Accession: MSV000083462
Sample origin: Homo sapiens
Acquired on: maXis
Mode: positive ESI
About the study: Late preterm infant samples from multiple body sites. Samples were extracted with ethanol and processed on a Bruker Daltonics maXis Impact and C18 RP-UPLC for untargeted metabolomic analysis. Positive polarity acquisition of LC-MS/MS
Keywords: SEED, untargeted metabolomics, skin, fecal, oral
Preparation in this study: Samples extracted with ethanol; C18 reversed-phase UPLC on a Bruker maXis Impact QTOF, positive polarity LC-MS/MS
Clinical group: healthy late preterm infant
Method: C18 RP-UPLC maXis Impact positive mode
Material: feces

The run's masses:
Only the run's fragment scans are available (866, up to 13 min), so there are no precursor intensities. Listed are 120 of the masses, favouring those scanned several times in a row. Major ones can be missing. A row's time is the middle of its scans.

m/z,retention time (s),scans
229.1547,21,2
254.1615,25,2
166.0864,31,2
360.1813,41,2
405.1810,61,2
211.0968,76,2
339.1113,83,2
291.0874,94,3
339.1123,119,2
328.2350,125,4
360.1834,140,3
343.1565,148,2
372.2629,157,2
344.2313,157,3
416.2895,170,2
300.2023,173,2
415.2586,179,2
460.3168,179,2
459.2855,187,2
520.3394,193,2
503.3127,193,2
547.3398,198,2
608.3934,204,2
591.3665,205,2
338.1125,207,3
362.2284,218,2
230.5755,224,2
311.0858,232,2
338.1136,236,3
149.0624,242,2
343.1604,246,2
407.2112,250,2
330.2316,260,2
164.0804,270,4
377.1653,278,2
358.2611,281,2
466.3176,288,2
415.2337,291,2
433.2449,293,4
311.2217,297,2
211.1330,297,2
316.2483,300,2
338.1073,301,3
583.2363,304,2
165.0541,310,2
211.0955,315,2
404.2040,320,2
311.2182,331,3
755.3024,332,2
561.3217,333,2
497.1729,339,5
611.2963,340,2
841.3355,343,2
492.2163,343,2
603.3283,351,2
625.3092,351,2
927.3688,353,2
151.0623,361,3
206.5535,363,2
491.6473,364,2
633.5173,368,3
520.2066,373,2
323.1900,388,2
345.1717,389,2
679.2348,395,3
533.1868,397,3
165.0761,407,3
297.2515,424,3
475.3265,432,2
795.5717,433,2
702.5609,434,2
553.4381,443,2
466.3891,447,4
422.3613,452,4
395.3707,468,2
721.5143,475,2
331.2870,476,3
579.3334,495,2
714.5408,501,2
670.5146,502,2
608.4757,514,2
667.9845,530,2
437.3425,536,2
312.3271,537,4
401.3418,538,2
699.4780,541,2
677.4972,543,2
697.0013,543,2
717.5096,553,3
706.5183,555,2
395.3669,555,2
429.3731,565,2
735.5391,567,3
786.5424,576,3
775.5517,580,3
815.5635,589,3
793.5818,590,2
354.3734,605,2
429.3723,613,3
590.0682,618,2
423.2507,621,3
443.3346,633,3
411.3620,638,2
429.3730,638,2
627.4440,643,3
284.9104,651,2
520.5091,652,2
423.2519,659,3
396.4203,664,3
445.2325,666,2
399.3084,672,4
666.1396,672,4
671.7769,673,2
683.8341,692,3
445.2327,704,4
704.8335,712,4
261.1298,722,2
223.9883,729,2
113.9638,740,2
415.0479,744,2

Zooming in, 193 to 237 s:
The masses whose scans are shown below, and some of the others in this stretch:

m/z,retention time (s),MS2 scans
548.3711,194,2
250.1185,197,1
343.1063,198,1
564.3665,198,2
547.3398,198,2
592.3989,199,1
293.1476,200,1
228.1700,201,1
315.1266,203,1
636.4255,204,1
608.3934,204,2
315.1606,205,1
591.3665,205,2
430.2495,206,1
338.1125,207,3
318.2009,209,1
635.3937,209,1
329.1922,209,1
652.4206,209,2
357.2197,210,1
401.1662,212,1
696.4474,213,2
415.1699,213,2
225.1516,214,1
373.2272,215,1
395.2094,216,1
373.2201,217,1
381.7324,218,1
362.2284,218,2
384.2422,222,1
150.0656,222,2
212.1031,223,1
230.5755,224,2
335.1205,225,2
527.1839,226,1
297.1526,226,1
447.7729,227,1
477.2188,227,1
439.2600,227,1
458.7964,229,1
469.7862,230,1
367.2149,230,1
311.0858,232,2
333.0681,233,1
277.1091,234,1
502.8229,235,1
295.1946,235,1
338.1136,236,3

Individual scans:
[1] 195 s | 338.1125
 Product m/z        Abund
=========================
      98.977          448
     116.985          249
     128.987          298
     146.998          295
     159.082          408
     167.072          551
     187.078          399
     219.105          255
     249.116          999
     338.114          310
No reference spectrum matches. No confident formula.

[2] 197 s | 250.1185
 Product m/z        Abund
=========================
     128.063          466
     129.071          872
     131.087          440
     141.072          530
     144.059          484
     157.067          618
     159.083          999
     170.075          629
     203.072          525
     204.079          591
Ion formula probably C14H17O4+. The selected precursor is its M+1 isotope peak. Confidence 0.90.

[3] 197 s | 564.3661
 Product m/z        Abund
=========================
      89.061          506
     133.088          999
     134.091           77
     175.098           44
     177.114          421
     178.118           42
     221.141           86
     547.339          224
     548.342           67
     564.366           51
Tentatively dodecaethylene glycol, OCCOCCOCCOCCOCCOCCOCCOCCOCCOCCOCCOCCO or a related isomer (C24H50O13, [M+NH4]+). This scan alone may not settle the call. Confidence 0.56.
Peaks: 89.061: C4H9O2+; 133.088: C6H13O3+; 175.098: C8H15O4+; 177.114: C8H17O4+; 547.339: C24H51O13+; 564.366: C24H54NO13+ precursor
Possible structures for C24H50O13 [M+NH4]+ (probability): 0.38 dodecaethylene glycol, OCCOCCOCCOCCOCCOCCOCCOCCOCCOCCOCCOCCO; 0.62 not listed

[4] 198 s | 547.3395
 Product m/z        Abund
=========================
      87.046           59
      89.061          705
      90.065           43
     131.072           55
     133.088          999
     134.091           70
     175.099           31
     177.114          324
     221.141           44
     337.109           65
Comes out with scan 3, and the two masses fit one molecule, C24H50O13, as [M+NH4]+ there and [M+H]+ here. Tentatively dodecaethylene glycol, OCCOCCOCCOCCOCCOCCOCCOCCOCCOCCOCCOCCO (C24H50O13, [M+H]+). Confidence 0.69. Likely class: Organooxygen compounds.
Peaks: 87.046: C4H7O2+; 89.061: C4H9O2+; 131.072: C6H11O3+; 133.088: C6H13O3+; 177.114: C8H17O4+; 221.141: C10H21O5+
Possible structures for C24H50O13 [M+H]+ (probability): 0.69 dodecaethylene glycol, OCCOCCOCCOCCOCCOCCOCCOCCOCCOCCOCCOCCO; 0.31 not listed

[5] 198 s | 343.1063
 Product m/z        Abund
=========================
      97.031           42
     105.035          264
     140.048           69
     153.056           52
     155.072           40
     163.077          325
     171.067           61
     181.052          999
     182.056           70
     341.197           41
Tentatively COc1cc(C(=O)OCC2OC(O)C(O)C(O)C2O)cc(OC)c1O or a related isomer (C15H20O10, [M+H-H2O]+). Confidence 0.51.
Peaks: 105.035: C7H5O+; 153.056: C8H9O3+; 155.072: C8H11O3+; 163.077: C10H11O2+; 171.067: C8H11O4+; 181.052: C9H9O4+
Possible structures for C15H20O10 [M+H-H2O]+ (probability): 0.30 COc1cc(C(=O)OCC2OC(O)C(O)C(O)C2O)cc(OC)c1O; 0.08 Benzoic acid + 1O, 2MeO, O-Hex, COc1cc(C(=O)OC2OC(CO)C(O)C(O)C2O)cc(OC)c1O; 0.05 COc1cc(C(=O)OC2C(O)OC(CO)C(O)C2O)cc(OC)c1O; 0.04 COc1cc(C(=O)OC2C(O)C(O)OC(CO)C2O)cc(OC)c1O (in silico); 0.53 not listed

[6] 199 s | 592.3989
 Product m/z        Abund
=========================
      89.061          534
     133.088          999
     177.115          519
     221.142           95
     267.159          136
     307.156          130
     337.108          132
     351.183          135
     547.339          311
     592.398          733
Ion formula probably C26H58NO13+. Confidence 0.77. Likely class: Organooxygen compounds.
Peaks: 89.061: C4H9O2+; 133.088: C6H13O3+; 267.159: C15H23O4+; 307.156: C17H23O5+; 547.339: C24H51O13+; 592.398: C26H58NO13+ precursor

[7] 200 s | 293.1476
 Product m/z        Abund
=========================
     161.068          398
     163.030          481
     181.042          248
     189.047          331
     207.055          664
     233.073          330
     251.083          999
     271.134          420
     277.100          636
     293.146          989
Probably not a sample metabolite as such: calcium adduct ion, CaC15H25O3+. Confidence 0.55.

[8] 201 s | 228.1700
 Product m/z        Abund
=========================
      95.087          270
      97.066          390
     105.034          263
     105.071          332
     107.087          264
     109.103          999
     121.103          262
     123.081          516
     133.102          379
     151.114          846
Likely formula C13H22O3 ([M+H]+, ion C13H23O3+). The selected precursor is its M+1 isotope peak. Confidence 0.74.

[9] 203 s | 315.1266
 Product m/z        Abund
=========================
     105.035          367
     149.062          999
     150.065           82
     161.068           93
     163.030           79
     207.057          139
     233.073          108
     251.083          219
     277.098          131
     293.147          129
Tentatively Diethylene glycol dibenzoate, O=C(OCCOCCOC(=O)c1ccccc1)c1ccccc1 or a related isomer (C18H18O5, [M+H]+). This scan alone may not settle the call. Confidence 0.66.
Peaks: 105.035: C7H5O+; 149.062: C9H9O2+
Possible structures for C18H18O5 [M+H]+ (probability): 0.32 Diethylene glycol dibenzoate, O=C(OCCOCCOC(=O)c1ccccc1)c1ccccc1; 0.04 COc1ccc2c(c1)OC1c3cc(OC)c(OC)cc3OCC21; 0.64 not listed

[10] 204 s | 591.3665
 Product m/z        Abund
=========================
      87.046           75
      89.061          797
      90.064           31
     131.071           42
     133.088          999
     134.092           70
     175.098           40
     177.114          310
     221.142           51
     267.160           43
Best structure, with high confidence: HO-PEG13-OH, OCCOCCOCCOCCOCCOCCOCCOCCOCCOCCOCCOCCOCCO (C26H54O14, [M+H]+). Confidence 0.95. Likely class: Organooxygen compounds.
Peaks: 89.061: C4H9O2+ (piece *CCOCCO); 131.071: C6H11O3+; 133.088: C6H13O3+ (piece *CCOCCOCCO); 175.098: C8H15O4+; 177.114: C8H17O4+ (piece *CCOCCOCCOCCO); 267.160: C15H23O4+
Possible structures for C26H54O14 [M+H]+ (probability): 0.95 HO-PEG13-OH, OCCOCCOCCOCCOCCOCCOCCOCCOCCOCCOCCOCCOCCO; 0.05 not listed

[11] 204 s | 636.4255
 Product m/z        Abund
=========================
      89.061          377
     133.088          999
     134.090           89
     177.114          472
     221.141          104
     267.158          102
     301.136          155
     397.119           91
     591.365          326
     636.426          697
Likely formula C28H58O14 ([M+NH4]+, ion C28H62NO14+). Confidence 0.72.
Peaks: 89.061: C4H9O2+; 133.088: C6H13O3+; 177.114: C8H17O4+; 221.141: C10H21O5+; 267.158: C15H23O4+; 591.365: C26H55O14+
Possible structures for C28H58O14 [M+NH4]+ (probability): 0.44 CCOCCOCCOCCOCCOCCOCCOCCOCCOCCOCCOCCOCCOCCO; 0.56 not listed

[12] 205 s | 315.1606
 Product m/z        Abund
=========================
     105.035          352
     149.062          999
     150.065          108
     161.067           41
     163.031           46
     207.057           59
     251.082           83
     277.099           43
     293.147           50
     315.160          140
Ion formula probably C19H23O4+. Confidence 0.50.
Peaks: 105.035: C7H5O+; 149.062: C9H9O2+; 315.160: C19H23O4+ precursor

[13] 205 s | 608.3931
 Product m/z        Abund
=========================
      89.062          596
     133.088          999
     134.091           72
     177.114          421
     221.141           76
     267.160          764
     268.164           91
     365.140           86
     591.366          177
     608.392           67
Comes out with scan 10, and the two masses fit one molecule, C26H54O14, as [M+H]+ there and [M+NH4]+ here. Tentatively HO-PEG13-OH, OCCOCCOCCOCCOCCOCCOCCOCCOCCOCCOCCOCCOCCO (C26H54O14, [M+NH4]+). Confidence 0.62. Likely class: Organooxygen compounds.
Peaks: 89.062: C4H9O2+; 133.088: C6H13O3+; 177.114: C8H17O4+; 267.160: C15H23O4+; 591.366: C26H55O14+; 608.392: C26H58NO14+ precursor
Possible structures for C26H54O14 [M+NH4]+ (probability): 0.62 HO-PEG13-OH, OCCOCCOCCOCCOCCOCCOCCOCCOCCOCCOCCOCCOCCO; 0.38 not listed

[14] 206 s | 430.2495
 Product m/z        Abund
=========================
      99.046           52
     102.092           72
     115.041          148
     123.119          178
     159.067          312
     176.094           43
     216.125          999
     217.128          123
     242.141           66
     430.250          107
Likely COC(=O)CCC(=O)OCCN1C(C)(C)CC(OC(=O)CCC(=O)OC)CC1(C)C (C21H35NO8, [M+H]+). Confidence 0.78. Likely class: Carboxylic acids and derivatives.
Peaks: 99.046: C5H7O2+; 102.092: C5H12NO+; 115.041: C5H7O3+ (piece *C(=O)CCC(=O)OC); 123.119: C9H15+; 159.067: C7H11O4+ (piece *CCOC(=O)CCC(=O)OC); 176.094: C7H14NO4+; 216.125: C10H18NO4+; 242.141: C12H20NO4+
Possible structures for C21H35NO8 [M+H]+ (probability): 0.78 COC(=O)CCC(=O)OCCN1C(C)(C)CC(OC(=O)CCC(=O)OC)CC1(C)C; 0.22 not listed

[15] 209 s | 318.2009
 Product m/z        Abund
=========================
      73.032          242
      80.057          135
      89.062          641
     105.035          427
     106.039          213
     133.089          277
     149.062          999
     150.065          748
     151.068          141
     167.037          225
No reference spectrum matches. No confident formula. Small ions: 89.062 C4H9O2+.

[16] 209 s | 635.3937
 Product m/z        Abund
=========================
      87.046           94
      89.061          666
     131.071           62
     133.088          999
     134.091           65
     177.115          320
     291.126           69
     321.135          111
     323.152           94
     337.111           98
Likely HO-PEG14-OH, OCCOCCOCCOCCOCCOCCOCCOCCOCCOCCOCCOCCOCCOCCO (C28H58O15, [M+H]+). Confidence 0.80. Likely class: Organooxygen compounds.
Peaks: 89.061: C4H9O2+ (piece *CCOCCO); 131.071: C6H11O3+; 133.088: C6H13O3+ (piece *CCOCCOCCO); 291.126: C16H19O5+; 321.135: C17H21O6+; 323.152: C17H23O6+
Possible structures for C28H58O15 [M+H]+ (probability): 0.80 HO-PEG14-OH, OCCOCCOCCOCCOCCOCCOCCOCCOCCOCCOCCOCCOCCOCCO; 0.20 not listed

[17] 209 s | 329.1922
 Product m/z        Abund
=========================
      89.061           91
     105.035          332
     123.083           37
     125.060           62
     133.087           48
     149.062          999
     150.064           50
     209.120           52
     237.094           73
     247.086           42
Ion formula probably C17H29O6+. Another ion of the same compound would help confirm this. Confidence 0.79.
Peaks: 89.061: C4H9O2+; 105.035: C7H5O+; 125.060: C7H9O2+; 133.087: C6H13O3+; 149.062: C9H9O2+; 209.120: C12H17O3+

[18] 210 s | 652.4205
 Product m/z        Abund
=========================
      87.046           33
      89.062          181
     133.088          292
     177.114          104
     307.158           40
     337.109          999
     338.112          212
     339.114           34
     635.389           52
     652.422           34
Elutes with scan 16, and the two masses fit one molecule, C28H58O15, as [M+H]+ there and [M+NH4]+ here. That would make the ion C28H62NO15+.

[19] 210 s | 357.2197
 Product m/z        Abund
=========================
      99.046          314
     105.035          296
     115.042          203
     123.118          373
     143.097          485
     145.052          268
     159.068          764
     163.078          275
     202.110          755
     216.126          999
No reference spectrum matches. No confident formula. Small ions: 123.118 C9H15+, 99.046 C5H7O2+.

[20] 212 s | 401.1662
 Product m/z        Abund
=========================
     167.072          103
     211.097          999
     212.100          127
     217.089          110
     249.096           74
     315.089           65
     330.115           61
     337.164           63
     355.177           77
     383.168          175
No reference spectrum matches. Tentative formulas, best first: C20H25N4O3S+, score 0.10.

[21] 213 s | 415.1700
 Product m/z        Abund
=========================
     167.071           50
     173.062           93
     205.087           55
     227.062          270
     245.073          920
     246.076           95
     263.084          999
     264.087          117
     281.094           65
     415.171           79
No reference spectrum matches. Tentative formulas, best first: C22H27N2O4S+, score 0.39.

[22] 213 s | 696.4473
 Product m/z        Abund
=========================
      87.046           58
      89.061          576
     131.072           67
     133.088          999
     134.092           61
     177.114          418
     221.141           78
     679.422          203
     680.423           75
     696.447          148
Tentatively HO-PEG15-OH, OCCOCCOCCOCCOCCOCCOCCOCCOCCOCCOCCOCCOCCOCCOCCO or a related isomer (C30H62O16, [M+NH4]+). This scan alone may not settle the call. Confidence 0.54.
Peaks: 87.046: C4H7O2+; 89.061: C4H9O2+; 133.088: C6H13O3+; 177.114: C8H17O4+; 221.141: C10H21O5+; 696.447: C30H66NO16+ precursor
Possible structures for C30H62O16 [M+NH4]+ (probability): 0.29 HO-PEG15-OH, OCCOCCOCCOCCOCCOCCOCCOCCOCCOCCOCCOCCOCCOCCOCCO; 0.71 not listed

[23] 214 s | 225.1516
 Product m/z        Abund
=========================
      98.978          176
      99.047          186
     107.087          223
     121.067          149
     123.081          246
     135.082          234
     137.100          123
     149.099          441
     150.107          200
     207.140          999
Likely formula C13H20O3 ([M+H]+, ion C13H21O3+). This scan alone may not settle the call. Confidence 0.85.
Peaks: 107.087: C8H11+; 121.067: C8H9O+; 123.081: C8H11O+; 135.082: C9H11O+; 207.140: C13H19O2+

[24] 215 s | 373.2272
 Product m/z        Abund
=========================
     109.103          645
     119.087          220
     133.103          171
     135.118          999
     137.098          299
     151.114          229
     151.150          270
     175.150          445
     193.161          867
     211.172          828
Tentatively CC1=C(CCC(C)OC2OC(CO)C(O)C(O)C2O)C(C)(C)CC(=O)C1 or a related isomer (C19H32O7, [M+H]+). Confidence 0.50. Likely class: Fatty Acyls. This scan alone may not settle the call.
Peaks: 109.103: C8H13+; 119.087: C9H11+; 133.103: C10H13+; 135.118: C10H15+; 137.098: C9H13O+; 151.114: C10H15O+; 151.150: C11H19+; 175.150: C13H19+; 193.161: C13H21O+; 211.172: C13H23O2+

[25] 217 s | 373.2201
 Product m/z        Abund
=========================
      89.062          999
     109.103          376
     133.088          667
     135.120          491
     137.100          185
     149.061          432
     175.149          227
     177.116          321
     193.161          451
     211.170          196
The ion is C19H33O7+. This scan alone may not settle the call. Much of the strong signal is not assigned to this ion.

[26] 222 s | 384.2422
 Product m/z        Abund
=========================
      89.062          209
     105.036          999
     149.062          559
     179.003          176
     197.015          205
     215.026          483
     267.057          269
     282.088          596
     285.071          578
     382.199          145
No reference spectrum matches. No confident formula. Small ions: 89.062 C4H9O2+.

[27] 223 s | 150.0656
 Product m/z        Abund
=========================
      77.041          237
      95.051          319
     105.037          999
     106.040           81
Ion formula probably C7H8N3O+. This scan alone may not settle the call. Much of the strong signal is not assigned to this ion.

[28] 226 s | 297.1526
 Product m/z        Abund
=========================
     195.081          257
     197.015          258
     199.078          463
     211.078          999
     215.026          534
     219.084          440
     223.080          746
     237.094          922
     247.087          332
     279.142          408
Reads as metal adduct ion. Confidence 0.77.

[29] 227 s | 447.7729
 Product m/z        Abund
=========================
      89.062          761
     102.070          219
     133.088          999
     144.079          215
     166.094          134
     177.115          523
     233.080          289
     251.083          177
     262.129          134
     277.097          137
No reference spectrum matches. No confident formula. Small ions: 89.062 C4H9O2+.

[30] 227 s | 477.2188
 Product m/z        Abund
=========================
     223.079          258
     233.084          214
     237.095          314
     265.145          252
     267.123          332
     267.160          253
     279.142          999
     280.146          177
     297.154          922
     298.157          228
Ion formula probably C25H33O9+. This scan alone may not settle the call. Confidence 0.59.
Peaks: 223.079: C15H11O2+; 233.084: C13H13O4+; 237.095: C9H17O7+; 265.145: C15H21O4+; 267.123: C14H19O5+; 267.160: C15H23O4+; 297.154: C12H25O8+

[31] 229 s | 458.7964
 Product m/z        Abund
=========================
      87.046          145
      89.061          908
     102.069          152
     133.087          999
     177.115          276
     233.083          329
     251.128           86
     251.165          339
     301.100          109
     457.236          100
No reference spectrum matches. No confident formula. Small ions: 89.061 C4H9O2+, 87.046 C4H7O2+.

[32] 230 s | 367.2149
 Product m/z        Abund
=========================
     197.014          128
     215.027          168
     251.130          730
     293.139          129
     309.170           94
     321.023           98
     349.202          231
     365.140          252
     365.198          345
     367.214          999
Ion formula probably C20H31O6+. Confidence 0.64.
Peaks: 251.130: C14H19O4+; 293.139: C16H21O5+; 309.170: C17H25O5+; 349.202: C20H29O5+; 367.214: C20H31O6+ precursor

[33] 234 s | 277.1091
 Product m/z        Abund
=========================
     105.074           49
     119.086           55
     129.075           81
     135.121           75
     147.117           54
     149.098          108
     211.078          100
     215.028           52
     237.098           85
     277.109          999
Ion formula probably C15H17O5+. This scan alone may not settle the call.

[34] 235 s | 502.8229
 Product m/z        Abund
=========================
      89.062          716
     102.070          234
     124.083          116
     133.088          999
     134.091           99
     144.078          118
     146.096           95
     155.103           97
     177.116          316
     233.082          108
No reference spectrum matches. No confident formula. Small ions: 89.062 C4H9O2+.

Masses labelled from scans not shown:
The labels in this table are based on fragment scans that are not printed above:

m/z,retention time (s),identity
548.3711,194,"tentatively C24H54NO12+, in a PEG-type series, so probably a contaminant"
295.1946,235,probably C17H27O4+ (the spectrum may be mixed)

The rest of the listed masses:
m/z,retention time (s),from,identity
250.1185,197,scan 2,perhaps an isotope peak of C14H17O4+
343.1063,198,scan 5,"tentatively COc1cc(C(=O)OCC2OC(O)C(O)C(O)C2O)cc(OC)c1O or an isomer, C15H20O10 [M+H-H2O]+"
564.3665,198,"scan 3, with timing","probably [M+NH4]+ of the molecule that gives 547.3398 (tentatively dodecaethylene glycol), usually a lab contaminant"
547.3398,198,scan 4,"tentatively dodecaethylene glycol, C24H50O13 [M+H]+, usually a lab contaminant"
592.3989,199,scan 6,"tentatively C26H58NO13+, in a PEG-type series, so probably a contaminant"
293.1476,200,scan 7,probably a calcium adduct ion
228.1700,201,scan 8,perhaps an isotope peak of C13H23O3+
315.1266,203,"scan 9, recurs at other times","tentatively Diethylene glycol dibenzoate or an isomer, C18H18O5 [M+H]+, usually a lab contaminant (perhaps background, or a peak's tail)"
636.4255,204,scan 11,"probably C28H58O14 [M+NH4]+, in a PEG-type series, so probably a contaminant"
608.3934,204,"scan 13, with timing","probably [M+NH4]+ of the molecule that gives 591.3665 (HO-PEG13-OH), usually a lab contaminant"
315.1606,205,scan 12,tentatively C19H23O4+
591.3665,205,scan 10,"HO-PEG13-OH, C26H54O14 [M+H]+, usually a lab contaminant"
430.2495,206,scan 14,"likely COC(=O)CCC(=O)OCCN1C(C)(C)CC(OC(=O)CCC(=O)OC)CC1(C)C, C21H35NO8 [M+H]+, usually a lab contaminant"
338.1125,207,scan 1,unlabelled
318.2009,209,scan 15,unlabelled
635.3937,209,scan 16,"likely HO-PEG14-OH, C28H58O15 [M+H]+, usually a lab contaminant"
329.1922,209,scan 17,tentatively C17H29O6+
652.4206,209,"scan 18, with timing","probably [M+NH4]+ of the molecule that gives 635.3937 (likely HO-PEG14-OH), usually a lab contaminant"
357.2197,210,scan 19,unlabelled
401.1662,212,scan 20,unlabelled
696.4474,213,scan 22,"tentatively HO-PEG15-OH or an isomer, C30H62O16 [M+NH4]+, usually a lab contaminant"
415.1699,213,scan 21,unlabelled
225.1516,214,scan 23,probably C13H20O3 [M+H]+
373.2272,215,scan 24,"tentatively CC1=C(CCC(C)OC2OC(CO)C(O)C(O)C2O)C(C)(C)CC(=O)C1 or an isomer, C19H32O7 [M+H]+"
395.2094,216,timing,probably [M+Na]+ of the molecule that gives 373.2272 (C19H32O7)
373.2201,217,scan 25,probably C19H33O7+ (the spectrum may be mixed)
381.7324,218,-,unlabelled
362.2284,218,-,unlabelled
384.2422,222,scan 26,unlabelled
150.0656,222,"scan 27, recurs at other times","tentatively C7H8N3O+ (the spectrum may be mixed) (perhaps background, or a peak's tail)"
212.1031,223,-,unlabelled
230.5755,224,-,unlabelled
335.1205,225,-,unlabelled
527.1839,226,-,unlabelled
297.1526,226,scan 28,probably a metal adduct ion
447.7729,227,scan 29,unlabelled
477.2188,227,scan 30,tentatively C25H33O9+
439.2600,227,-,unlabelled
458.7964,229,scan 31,unlabelled
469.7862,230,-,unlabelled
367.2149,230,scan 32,tentatively C20H31O6+
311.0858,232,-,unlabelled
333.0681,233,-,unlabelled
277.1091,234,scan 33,tentatively C15H17O5+
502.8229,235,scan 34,unlabelled
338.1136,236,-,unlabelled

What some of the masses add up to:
- At 198 s, 2 masses probably come from one molecule, tentatively dodecaethylene glycol (C24H50O13), usually a lab contaminant: 547.3398 [M+H]+ and 564.3665 [M+NH4]+.
- At 205 s, 2 masses probably come from one molecule, HO-PEG13-OH (C26H54O14), usually a lab contaminant: 591.3665 [M+H]+ and 608.3934 [M+NH4]+.
- At 209 s, 2 masses probably come from one molecule, likely HO-PEG14-OH (C28H58O15), usually a lab contaminant: 635.3937 [M+H]+ and 652.4206 [M+NH4]+.
- At 215 s, 2 masses probably come from one molecule, tentatively CC1=C(CCC(C)OC2OC(CO)C(O)C(O)C2O)C(C)(C)CC(=O)C1 or an isomer (C19H32O7): 373.2272 [M+H]+ and 395.2094 [M+Na]+.